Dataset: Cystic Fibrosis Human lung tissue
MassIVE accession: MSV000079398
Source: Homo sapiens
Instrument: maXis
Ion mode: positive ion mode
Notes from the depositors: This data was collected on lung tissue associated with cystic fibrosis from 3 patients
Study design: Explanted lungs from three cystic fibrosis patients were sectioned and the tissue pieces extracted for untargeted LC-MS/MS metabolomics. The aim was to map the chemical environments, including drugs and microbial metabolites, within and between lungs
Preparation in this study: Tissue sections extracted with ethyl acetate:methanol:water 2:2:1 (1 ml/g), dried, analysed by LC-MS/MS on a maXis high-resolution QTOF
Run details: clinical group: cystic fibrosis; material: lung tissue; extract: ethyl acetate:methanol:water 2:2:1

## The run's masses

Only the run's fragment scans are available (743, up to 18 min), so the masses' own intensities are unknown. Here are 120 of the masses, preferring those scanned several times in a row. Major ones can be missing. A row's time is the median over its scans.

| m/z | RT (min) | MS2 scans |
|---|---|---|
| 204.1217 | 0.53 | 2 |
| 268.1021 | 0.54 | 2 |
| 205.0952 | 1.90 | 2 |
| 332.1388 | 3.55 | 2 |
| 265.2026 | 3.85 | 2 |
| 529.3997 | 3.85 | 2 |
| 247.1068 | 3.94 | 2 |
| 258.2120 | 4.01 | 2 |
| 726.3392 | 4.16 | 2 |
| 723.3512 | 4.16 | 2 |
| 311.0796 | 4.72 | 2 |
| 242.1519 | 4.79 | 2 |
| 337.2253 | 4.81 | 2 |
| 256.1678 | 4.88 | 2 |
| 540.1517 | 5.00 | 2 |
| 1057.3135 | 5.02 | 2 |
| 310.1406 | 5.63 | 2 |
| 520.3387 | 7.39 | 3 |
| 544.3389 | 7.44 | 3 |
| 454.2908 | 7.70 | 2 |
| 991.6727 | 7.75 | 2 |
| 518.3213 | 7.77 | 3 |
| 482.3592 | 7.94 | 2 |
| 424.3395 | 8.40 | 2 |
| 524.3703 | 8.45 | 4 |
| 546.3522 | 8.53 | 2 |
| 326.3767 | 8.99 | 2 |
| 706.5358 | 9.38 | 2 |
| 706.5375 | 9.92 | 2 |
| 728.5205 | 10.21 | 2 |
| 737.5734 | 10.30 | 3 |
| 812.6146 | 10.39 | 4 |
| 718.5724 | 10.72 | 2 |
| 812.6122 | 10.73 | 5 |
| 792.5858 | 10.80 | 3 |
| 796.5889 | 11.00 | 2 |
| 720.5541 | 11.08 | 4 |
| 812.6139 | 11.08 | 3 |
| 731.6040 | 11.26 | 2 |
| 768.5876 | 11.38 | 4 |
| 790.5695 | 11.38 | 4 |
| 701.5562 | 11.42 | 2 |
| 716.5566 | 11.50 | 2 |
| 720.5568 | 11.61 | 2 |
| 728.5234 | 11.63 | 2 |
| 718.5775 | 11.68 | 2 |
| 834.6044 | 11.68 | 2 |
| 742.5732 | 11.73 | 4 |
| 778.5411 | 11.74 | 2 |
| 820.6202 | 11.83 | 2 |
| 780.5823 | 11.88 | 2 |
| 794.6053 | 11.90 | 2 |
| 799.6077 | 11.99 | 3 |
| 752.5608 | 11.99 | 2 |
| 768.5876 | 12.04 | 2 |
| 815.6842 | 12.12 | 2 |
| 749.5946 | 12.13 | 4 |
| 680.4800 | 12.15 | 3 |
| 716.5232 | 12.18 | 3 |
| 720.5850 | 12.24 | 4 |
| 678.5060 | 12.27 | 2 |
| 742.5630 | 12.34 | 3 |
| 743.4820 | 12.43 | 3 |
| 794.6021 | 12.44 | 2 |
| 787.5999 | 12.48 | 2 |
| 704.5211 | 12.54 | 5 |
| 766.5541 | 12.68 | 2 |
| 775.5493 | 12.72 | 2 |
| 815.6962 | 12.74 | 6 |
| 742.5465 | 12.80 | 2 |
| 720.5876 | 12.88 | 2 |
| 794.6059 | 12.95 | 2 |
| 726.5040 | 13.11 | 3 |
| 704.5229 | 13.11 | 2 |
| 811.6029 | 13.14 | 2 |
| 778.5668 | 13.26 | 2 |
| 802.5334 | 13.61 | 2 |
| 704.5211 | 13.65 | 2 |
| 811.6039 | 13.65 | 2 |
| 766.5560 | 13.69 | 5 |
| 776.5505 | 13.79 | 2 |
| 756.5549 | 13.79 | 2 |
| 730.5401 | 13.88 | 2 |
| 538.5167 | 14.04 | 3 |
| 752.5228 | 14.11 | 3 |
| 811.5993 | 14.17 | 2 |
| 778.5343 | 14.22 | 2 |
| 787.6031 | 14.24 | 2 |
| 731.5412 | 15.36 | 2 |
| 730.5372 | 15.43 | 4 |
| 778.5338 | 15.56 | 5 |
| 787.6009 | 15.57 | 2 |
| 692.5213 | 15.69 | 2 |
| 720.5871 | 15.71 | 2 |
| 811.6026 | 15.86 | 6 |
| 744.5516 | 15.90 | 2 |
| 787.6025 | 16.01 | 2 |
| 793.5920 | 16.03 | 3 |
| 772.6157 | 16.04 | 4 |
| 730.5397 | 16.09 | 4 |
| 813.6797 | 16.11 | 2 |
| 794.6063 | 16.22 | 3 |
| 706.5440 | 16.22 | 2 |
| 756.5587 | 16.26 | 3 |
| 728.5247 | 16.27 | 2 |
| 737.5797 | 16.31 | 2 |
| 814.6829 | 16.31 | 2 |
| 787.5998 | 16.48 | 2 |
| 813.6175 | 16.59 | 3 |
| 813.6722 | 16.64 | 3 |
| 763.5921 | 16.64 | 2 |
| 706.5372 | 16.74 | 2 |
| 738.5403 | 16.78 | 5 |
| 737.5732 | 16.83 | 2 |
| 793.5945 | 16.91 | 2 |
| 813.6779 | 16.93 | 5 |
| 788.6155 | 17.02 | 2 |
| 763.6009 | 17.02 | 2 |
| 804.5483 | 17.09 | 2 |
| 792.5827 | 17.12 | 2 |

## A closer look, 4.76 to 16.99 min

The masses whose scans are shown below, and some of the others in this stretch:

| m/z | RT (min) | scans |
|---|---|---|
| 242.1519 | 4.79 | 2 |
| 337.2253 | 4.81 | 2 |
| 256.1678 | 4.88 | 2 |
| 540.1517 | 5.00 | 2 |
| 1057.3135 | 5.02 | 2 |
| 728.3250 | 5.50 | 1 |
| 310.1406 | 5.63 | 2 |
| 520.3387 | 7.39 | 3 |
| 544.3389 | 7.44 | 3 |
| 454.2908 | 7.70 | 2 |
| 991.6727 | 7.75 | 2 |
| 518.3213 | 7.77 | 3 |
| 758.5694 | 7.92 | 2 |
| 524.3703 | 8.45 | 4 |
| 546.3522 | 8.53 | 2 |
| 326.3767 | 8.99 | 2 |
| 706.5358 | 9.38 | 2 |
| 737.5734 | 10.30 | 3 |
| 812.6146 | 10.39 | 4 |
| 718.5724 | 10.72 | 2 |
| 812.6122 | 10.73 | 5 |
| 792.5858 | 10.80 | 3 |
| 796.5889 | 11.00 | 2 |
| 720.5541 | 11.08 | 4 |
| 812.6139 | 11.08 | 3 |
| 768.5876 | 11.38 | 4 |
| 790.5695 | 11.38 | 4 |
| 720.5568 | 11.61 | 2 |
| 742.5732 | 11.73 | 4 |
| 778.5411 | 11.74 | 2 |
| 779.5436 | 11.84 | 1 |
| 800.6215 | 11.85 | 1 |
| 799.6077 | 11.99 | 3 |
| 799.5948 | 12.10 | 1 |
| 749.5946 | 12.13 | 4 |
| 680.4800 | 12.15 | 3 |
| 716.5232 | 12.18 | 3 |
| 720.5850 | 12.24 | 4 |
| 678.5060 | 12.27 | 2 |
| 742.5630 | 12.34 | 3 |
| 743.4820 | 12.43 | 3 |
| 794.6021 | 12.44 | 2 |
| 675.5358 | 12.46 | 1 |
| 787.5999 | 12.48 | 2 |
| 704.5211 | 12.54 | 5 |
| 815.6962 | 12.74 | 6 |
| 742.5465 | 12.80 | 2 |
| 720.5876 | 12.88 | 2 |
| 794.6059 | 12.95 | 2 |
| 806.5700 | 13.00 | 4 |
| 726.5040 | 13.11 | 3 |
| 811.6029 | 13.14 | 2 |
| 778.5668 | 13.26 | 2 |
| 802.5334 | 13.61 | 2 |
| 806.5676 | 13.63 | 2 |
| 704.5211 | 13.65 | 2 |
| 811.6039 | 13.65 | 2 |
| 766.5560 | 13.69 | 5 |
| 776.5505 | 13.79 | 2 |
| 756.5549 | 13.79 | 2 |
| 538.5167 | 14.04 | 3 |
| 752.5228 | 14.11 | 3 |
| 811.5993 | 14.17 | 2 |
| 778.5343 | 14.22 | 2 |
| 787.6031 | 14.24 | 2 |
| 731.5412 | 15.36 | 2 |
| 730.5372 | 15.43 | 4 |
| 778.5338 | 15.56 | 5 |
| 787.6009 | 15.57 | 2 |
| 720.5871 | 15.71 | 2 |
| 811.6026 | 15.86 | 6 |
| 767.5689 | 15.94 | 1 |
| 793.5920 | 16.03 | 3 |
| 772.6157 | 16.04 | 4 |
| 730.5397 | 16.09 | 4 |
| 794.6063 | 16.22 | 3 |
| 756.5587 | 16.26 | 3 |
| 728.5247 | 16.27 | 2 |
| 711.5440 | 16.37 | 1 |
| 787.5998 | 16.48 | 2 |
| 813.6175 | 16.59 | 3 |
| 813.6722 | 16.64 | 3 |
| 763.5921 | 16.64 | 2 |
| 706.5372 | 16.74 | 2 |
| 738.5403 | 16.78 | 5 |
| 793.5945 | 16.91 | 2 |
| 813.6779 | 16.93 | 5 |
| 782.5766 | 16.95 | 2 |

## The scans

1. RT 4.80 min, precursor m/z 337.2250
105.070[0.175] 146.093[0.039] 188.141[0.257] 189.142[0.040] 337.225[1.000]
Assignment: Ion formula C22H29N2O+; adduct and structure open. Likely class: Piperidines.
Peak assignments: 105.070 C8H9+; 188.141 C13H18N+ (C9H11NO lost); 337.225 precursor

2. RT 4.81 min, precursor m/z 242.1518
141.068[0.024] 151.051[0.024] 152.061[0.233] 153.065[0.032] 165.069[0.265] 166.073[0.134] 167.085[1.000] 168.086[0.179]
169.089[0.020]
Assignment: Ion formula C16H20NO+; adduct and structure open. Likely class: Benzene and substituted derivatives.
Peak assignments: 165.069 C13H9+; 167.085 C13H11+ (C3H9NO lost)

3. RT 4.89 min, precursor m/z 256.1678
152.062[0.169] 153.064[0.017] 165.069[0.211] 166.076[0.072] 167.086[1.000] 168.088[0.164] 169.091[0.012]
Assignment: Ion formula C17H22NO+; adduct and structure open. Likely class: Benzene and substituted derivatives.
Peak assignments: 167.086 C13H11+ (C4H11NO lost)

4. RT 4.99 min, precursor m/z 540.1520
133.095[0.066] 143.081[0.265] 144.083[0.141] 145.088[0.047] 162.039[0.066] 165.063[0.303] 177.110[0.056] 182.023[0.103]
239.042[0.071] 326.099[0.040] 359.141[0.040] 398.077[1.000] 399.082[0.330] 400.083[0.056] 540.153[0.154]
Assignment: Likely piperacillin, CCN1CCN(C(=O)NC(C(=O)NC2C(=O)N3C2SC(C)(C)C3C(=O)O)c2ccccc2)C(=O)C1=O or a close isomer (C23H27N5O7S, [M+Na]+). Likely class: Carboxylic acids and derivatives.
Peak assignments: 143.081 C6H11N2O2+; 144.083 C7H14NS+; 165.063 C6H10N2NaO2+; 177.110 C7H14N4Na+; 540.153 precursor

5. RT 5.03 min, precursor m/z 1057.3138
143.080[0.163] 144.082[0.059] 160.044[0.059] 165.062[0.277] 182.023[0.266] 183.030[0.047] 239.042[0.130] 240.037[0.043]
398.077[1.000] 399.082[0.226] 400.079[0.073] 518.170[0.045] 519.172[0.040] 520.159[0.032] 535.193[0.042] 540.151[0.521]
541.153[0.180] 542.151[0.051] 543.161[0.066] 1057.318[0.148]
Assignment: Elutes with scan 4, and the two masses fit one molecule, C23H27N5O7S, as [M+Na]+ there and [2M+Na]+ here. The ion is then C46H54N10NaO14S2+.

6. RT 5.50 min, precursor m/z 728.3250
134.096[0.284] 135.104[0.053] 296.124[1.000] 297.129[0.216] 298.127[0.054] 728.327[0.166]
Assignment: Fragments with one fitting formula: 134.096 C9H12N+. Ranked ion formulas (unconfirmed): C38H50NO13+ 0.14. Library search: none.

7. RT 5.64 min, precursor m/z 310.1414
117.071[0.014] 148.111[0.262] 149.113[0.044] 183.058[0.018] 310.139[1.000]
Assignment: [M+H]+ of C17H18F3NO: Fluoxetine, CNCCC(Oc1ccc(C(F)(F)F)cc1)c1ccccc1.
Structure candidates for C17H18F3NO [M+H]+, most likely first: 91% Fluoxetine, CNCCC(Oc1ccc(C(F)(F)F)cc1)c1ccccc1; 9% other
Peak assignments: 117.071 C6H10FO+ (C11H9F2N lost); 148.111 C10H14N+ (*C(CCNC)c1ccccc1); 310.139 precursor

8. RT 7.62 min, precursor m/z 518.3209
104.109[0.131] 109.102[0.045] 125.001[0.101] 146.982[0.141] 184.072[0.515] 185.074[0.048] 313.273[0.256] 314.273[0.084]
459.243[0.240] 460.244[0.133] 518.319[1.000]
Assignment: Ion formula C24H50NNaO7P+; adduct and structure open. Likely class: Glycerophospholipids.
Peak assignments: 109.102 C8H13+; 146.982 C2H5NaO4P+; 313.273 C19H37O3+; 460.244 C20H40NNaO7P+ (C4H10 lost); 518.319 precursor

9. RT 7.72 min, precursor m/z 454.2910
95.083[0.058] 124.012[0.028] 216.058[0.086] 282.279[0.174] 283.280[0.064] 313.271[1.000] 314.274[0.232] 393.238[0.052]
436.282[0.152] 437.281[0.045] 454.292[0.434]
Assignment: Fragments are those of a lysophosphatidylethanolamine. Mass fits LPE 16:0, C21H44NO7P, as [M+H]+.
Peak assignments: 282.279 C18H36NO+ (C3H9O6P lost); 313.271 C19H37O3+ (C2H8NO4P lost); 393.238 C19H38O6P+ (C2H7NO lost); 436.282 C21H43NO6P+ (H2O lost); 454.292 precursor

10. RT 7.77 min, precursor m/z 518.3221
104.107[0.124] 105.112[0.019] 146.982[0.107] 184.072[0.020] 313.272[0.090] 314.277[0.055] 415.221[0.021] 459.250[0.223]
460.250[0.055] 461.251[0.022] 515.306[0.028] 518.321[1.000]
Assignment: [M+Na]+ of C24H50NO7P. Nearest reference: LPC 16:0; the fit is partial.
Peak assignments: 104.107 C5H14NO+; 146.982 C2H5NaO4P+; 313.272 C19H37O3+; 415.221 C19H37NaO6P+ (C5H13NO lost); 459.250 C21H41NaO7P+ (C3H9N lost); 518.321 precursor

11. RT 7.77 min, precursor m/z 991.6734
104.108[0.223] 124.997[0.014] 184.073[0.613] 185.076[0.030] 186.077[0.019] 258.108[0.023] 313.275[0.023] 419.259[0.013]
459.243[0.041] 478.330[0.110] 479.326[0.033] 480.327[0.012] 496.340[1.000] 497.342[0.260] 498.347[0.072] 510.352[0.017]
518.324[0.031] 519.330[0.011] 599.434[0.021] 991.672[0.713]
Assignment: Elutes with scan 10, and together they fit one molecule, C24H50NO7P, as [M+Na]+ there and [2M+H]+ here. The ion is then C48H101N2O14P2+.
Peak assignments: 104.108 C5H14NO+; 991.672 precursor

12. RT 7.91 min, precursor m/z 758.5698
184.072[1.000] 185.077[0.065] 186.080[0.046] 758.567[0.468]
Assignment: Lipid PC 34:2 (C42H80NO8P, [M+H]+); chains and positions are not fixed.

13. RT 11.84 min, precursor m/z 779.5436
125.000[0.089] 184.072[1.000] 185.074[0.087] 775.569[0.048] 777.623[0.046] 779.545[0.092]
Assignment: Best ion formula, uncertain: C44H77NO8P+. The selected precursor is its M+1 isotope peak.

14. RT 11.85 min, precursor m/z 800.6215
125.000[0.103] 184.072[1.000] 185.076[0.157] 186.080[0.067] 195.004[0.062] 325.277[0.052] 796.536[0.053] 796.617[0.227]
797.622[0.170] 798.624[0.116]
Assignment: C45H87NO8P+; most likely C45H86NO8P as [M+H]+. No structure assigned. A better scan would help confirm this.
Peak assignments: 195.004 C5H8O6P+

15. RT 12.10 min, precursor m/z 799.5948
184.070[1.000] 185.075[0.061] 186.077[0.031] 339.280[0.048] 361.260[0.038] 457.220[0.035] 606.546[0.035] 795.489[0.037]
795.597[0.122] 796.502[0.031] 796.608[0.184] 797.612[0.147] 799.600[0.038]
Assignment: Best ion formula, uncertain: C44H84N2O8P+. Another ion of the same compound would help confirm this.

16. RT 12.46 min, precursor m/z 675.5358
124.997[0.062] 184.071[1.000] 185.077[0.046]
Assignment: C37H76N2O6P+; most likely C37H75N2O6P as [M+H]+. No structure assigned.

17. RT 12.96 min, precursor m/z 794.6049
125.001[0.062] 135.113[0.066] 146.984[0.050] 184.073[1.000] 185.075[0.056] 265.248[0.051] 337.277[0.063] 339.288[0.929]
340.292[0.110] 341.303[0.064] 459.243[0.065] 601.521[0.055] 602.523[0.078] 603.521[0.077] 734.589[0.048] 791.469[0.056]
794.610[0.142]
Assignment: C46H85NO7P+; most likely C46H84NO7P as [M+H]+. No structure assigned. Likely class: Glycerophospholipids. A better scan would help confirm this.
Peak assignments: 146.984 C4H4O4P+; 339.288 C21H39O3+; 341.303 C21H41O3+; 601.521 C39H69O4+ (C7H16NO3P lost); 602.523 C35H73NO4P+ (C11H12O3 lost); 794.610 precursor

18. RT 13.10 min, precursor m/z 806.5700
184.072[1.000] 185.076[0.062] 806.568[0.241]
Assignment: C46H81NO8P+; most likely C46H80NO8P as [M+H]+. No structure assigned. Likely class: Glycerophospholipids. A better scan would help confirm this.

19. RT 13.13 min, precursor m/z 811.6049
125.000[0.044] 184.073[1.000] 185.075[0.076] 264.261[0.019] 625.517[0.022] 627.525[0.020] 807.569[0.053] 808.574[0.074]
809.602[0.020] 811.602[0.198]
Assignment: Probably PC 38:4, C46H84NO8P, as [M+H]+. The selected precursor is its M+1 isotope peak.

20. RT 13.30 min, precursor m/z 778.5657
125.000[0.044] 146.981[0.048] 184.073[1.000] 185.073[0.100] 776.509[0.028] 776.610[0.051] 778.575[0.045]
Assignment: C45H81NO7P+; most likely C45H80NO7P as [M+H]+. No structure assigned.

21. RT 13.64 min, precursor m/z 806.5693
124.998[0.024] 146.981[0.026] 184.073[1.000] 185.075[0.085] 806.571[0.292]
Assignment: C46H81NO8P+; most likely C46H80NO8P as [M+H]+. No structure assigned. Likely class: Glycerophospholipids. A better scan would help confirm this.

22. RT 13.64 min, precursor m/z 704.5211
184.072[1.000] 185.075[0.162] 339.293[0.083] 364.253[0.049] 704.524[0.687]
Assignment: Probably PC 30:1, C38H74NO8P, as [M+H]+.

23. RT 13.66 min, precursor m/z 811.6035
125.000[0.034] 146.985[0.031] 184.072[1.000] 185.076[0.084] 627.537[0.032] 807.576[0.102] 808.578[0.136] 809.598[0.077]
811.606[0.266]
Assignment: Probably PC 38:4, C46H84NO8P, as [M+H]+. The selected precursor is its M+1 isotope peak.

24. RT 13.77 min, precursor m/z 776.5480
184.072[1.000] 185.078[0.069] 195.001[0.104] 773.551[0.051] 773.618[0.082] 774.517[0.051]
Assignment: Best ion formula, uncertain: C41H79NO10P+.

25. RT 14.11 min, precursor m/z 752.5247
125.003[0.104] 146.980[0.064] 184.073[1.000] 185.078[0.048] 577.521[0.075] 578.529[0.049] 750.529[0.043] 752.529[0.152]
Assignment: Best ion formula, uncertain: C42H75NO8P+. A better scan would help confirm this.
Peak assignments: 577.521 C37H69O4+ (C5H6NO4P lost); 752.529 precursor

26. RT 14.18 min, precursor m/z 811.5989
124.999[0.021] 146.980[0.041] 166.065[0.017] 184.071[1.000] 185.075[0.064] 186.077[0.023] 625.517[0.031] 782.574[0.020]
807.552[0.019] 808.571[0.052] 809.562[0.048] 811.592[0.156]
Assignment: Probably PC 38:4, C46H84NO8P, as [M+H]+. The selected precursor is its M+1 isotope peak.

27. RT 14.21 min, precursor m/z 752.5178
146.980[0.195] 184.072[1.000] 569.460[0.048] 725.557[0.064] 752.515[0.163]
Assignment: C42H75NO8P+; most likely C42H74NO8P as [M+H]+. No structure assigned.
Peak assignments: 569.460 C37H61O4+ (C5H14NO4P lost); 752.515 precursor

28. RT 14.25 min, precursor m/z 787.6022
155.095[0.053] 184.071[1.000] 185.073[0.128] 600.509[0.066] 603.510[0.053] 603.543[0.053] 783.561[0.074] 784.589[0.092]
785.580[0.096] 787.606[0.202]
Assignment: Ion formula C44H85NO8P+; adduct and structure open. The selected precursor is its M+1 isotope peak.

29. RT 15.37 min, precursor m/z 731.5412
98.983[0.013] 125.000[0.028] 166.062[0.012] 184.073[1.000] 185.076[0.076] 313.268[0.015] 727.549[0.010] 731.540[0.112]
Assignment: Probably PC 32:2, C40H76NO8P, as [M+H]+. The selected precursor is its M+1 isotope peak.

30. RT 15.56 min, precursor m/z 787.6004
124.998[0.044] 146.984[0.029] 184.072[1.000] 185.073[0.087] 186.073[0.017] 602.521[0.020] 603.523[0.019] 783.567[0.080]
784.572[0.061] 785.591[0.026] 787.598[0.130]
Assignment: Ion formula C44H85NO8P+; adduct and structure open. Likely class: Glycerophospholipids. The selected precursor is its M+1 isotope peak.

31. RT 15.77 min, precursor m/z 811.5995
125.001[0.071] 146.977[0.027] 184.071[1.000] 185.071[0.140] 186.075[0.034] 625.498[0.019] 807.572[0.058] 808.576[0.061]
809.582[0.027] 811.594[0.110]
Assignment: Probably PC 38:4, C46H84NO8P, as [M+H]+. The selected precursor is its M+1 isotope peak.

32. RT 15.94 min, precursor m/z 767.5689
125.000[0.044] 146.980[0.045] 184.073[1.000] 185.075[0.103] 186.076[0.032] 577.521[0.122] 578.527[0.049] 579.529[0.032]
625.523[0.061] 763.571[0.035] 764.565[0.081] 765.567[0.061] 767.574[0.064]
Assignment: Tentatively the lipid SM 38:5;O3 (C43H79N2O7P, [M+H]+).

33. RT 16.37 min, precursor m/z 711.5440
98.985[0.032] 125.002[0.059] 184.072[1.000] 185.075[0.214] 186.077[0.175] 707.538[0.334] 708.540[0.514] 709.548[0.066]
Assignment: Best ion formula, uncertain: C40H76N2O6P+. A better scan would help confirm this.

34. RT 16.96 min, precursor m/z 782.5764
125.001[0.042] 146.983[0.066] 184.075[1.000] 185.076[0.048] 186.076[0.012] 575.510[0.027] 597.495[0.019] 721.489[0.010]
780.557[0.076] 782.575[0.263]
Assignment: Best ion formula, uncertain: C44H81NO8P+. Likely class: Glycerophospholipids.
Peak assignments: 146.983 C4H4O4P+; 782.575 precursor

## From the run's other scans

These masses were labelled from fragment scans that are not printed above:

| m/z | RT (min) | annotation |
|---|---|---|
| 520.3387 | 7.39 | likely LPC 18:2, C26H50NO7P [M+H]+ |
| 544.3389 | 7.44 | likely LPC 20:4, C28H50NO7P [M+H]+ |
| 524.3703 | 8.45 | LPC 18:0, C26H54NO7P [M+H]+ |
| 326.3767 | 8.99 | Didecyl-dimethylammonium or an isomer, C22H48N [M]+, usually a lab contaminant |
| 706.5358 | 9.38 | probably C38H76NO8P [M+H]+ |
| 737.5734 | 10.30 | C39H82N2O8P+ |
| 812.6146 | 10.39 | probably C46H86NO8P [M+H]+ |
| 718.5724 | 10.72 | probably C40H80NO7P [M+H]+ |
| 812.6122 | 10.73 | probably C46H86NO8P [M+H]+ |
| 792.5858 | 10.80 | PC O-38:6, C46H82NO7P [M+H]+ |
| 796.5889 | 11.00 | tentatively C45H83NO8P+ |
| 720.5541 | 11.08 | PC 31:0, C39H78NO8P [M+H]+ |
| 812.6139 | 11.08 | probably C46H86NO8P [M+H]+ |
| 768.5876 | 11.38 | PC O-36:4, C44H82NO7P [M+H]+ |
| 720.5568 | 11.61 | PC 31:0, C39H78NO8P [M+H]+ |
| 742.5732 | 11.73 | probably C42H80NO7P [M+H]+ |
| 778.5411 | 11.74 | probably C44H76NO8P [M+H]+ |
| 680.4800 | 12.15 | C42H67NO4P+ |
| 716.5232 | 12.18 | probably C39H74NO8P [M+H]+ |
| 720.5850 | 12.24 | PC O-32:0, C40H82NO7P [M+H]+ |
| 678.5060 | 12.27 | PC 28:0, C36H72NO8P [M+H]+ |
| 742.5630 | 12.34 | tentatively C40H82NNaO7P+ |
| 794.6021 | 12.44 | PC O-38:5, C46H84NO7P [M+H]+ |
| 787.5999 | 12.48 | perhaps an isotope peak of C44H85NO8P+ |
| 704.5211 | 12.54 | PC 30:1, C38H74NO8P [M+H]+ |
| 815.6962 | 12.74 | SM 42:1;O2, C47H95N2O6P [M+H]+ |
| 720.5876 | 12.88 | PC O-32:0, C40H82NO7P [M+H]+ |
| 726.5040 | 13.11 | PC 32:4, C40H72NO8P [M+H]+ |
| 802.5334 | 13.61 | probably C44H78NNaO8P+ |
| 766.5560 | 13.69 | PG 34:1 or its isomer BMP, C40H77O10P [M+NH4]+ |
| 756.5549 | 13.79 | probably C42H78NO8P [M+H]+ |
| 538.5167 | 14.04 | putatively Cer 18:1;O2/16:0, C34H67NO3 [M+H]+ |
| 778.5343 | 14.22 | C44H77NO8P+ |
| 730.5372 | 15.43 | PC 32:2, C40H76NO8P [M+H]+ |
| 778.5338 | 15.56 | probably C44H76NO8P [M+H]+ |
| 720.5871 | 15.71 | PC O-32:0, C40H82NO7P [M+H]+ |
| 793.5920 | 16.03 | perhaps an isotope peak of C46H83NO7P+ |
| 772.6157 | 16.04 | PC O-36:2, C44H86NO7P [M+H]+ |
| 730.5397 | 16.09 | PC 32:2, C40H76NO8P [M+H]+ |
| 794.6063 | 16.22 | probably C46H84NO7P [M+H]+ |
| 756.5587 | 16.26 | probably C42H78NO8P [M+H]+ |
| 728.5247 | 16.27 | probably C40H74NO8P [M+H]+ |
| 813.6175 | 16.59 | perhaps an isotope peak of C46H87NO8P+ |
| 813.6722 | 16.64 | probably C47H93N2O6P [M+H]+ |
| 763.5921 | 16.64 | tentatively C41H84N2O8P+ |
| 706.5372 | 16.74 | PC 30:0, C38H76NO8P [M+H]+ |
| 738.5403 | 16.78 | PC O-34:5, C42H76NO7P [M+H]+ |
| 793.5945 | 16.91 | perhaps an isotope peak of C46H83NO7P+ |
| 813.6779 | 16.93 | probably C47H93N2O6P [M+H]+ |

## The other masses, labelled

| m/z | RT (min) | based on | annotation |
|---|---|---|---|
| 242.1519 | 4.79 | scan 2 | C16H20NO+ |
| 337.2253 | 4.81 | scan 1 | C22H29N2O+ |
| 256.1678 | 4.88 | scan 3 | C17H22NO+ |
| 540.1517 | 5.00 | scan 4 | likely piperacillin or an isomer, C23H27N5O7S [M+Na]+ |
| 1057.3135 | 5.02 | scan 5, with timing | probably [2M+Na]+ of the molecule that gives 540.1517 (likely piperacillin or an isomer) |
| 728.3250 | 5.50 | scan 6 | unlabelled |
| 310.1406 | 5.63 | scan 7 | Fluoxetine, C17H18F3NO [M+H]+ |
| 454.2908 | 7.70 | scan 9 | LPE 16:0, C21H44NO7P [M+H]+ |
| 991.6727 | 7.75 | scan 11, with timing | probably [2M+H]+ of the molecule that gives 518.3213 (tentatively LPC 16:0 or an isomer) |
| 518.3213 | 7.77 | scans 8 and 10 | tentatively LPC 16:0 or an isomer, C24H50NO7P [M+Na]+ |
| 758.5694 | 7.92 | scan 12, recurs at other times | PC 34:2, C42H80NO8P [M+H]+ (perhaps background, or a peak's tail) |
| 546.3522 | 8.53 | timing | probably [M+Na]+ of the molecule that gives 524.3703 (LPC 18:0) |
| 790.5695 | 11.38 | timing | probably [M+Na]+ of the molecule that gives 768.5876 (PC O-36:4) |
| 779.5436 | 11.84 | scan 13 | perhaps an isotope peak of C44H77NO8P+ |
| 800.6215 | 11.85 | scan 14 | probably C45H86NO8P [M+H]+ |
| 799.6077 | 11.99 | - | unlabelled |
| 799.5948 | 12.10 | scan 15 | tentatively C44H84N2O8P+ |
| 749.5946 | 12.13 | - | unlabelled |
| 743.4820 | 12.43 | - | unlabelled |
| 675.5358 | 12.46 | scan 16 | probably C37H75N2O6P [M+H]+ |
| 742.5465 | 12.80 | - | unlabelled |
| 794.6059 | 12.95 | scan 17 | probably C46H84NO7P [M+H]+ |
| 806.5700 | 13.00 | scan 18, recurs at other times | probably C46H80NO8P [M+H]+ (perhaps background, or a peak's tail) |
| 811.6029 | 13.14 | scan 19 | perhaps an isotope peak of C46H85NO8P+ |
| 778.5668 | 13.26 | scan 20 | probably C45H80NO7P [M+H]+ |
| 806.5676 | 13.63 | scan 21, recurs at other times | probably C46H80NO8P [M+H]+ (perhaps background, or a peak's tail) |
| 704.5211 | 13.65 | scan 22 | likely PC 30:1, C38H74NO8P [M+H]+ |
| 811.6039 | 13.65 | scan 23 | perhaps an isotope peak of C46H85NO8P+ |
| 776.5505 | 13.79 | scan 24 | tentatively C41H79NO10P+ |
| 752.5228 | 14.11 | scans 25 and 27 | probably C42H74NO8P [M+H]+ |
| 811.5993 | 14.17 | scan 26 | perhaps an isotope peak of C46H85NO8P+ |
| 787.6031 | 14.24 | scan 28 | perhaps an isotope peak of C44H85NO8P+ |
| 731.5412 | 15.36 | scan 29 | perhaps an isotope peak of C40H77NO8P+ |
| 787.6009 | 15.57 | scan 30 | perhaps an isotope peak of C44H85NO8P+ |
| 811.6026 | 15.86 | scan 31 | perhaps an isotope peak of C46H85NO8P+ |
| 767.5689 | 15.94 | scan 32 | tentatively SM 38:5;O3, C43H79N2O7P [M+H]+ |
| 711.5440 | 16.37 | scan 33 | tentatively C40H76N2O6P+ |
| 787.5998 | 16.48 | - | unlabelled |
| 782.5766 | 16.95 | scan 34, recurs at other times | tentatively C44H81NO8P+ (perhaps background, or a peak's tail) |

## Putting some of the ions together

- At 5.00 min, 2 masses probably come from one molecule, likely piperacillin or an isomer (C23H27N5O7S): 540.1517 [M+Na]+ and 1057.3135 [2M+Na]+.
- At 7.77 min, 2 masses probably come from one molecule, tentatively LPC 16:0 or an isomer (C24H50NO7P): 518.3213 [M+Na]+ and 991.6727 [2M+H]+.
- At 8.45 min, 2 masses probably come from one molecule, LPC 18:0 (C26H54NO7P): 524.3703 [M+H]+ and 546.3522 [M+Na]+.
- At 11.38 min, 2 masses probably come from one molecule, PC O-36:4 (C44H82NO7P): 768.5876 [M+H]+ and 790.5695 [M+Na]+.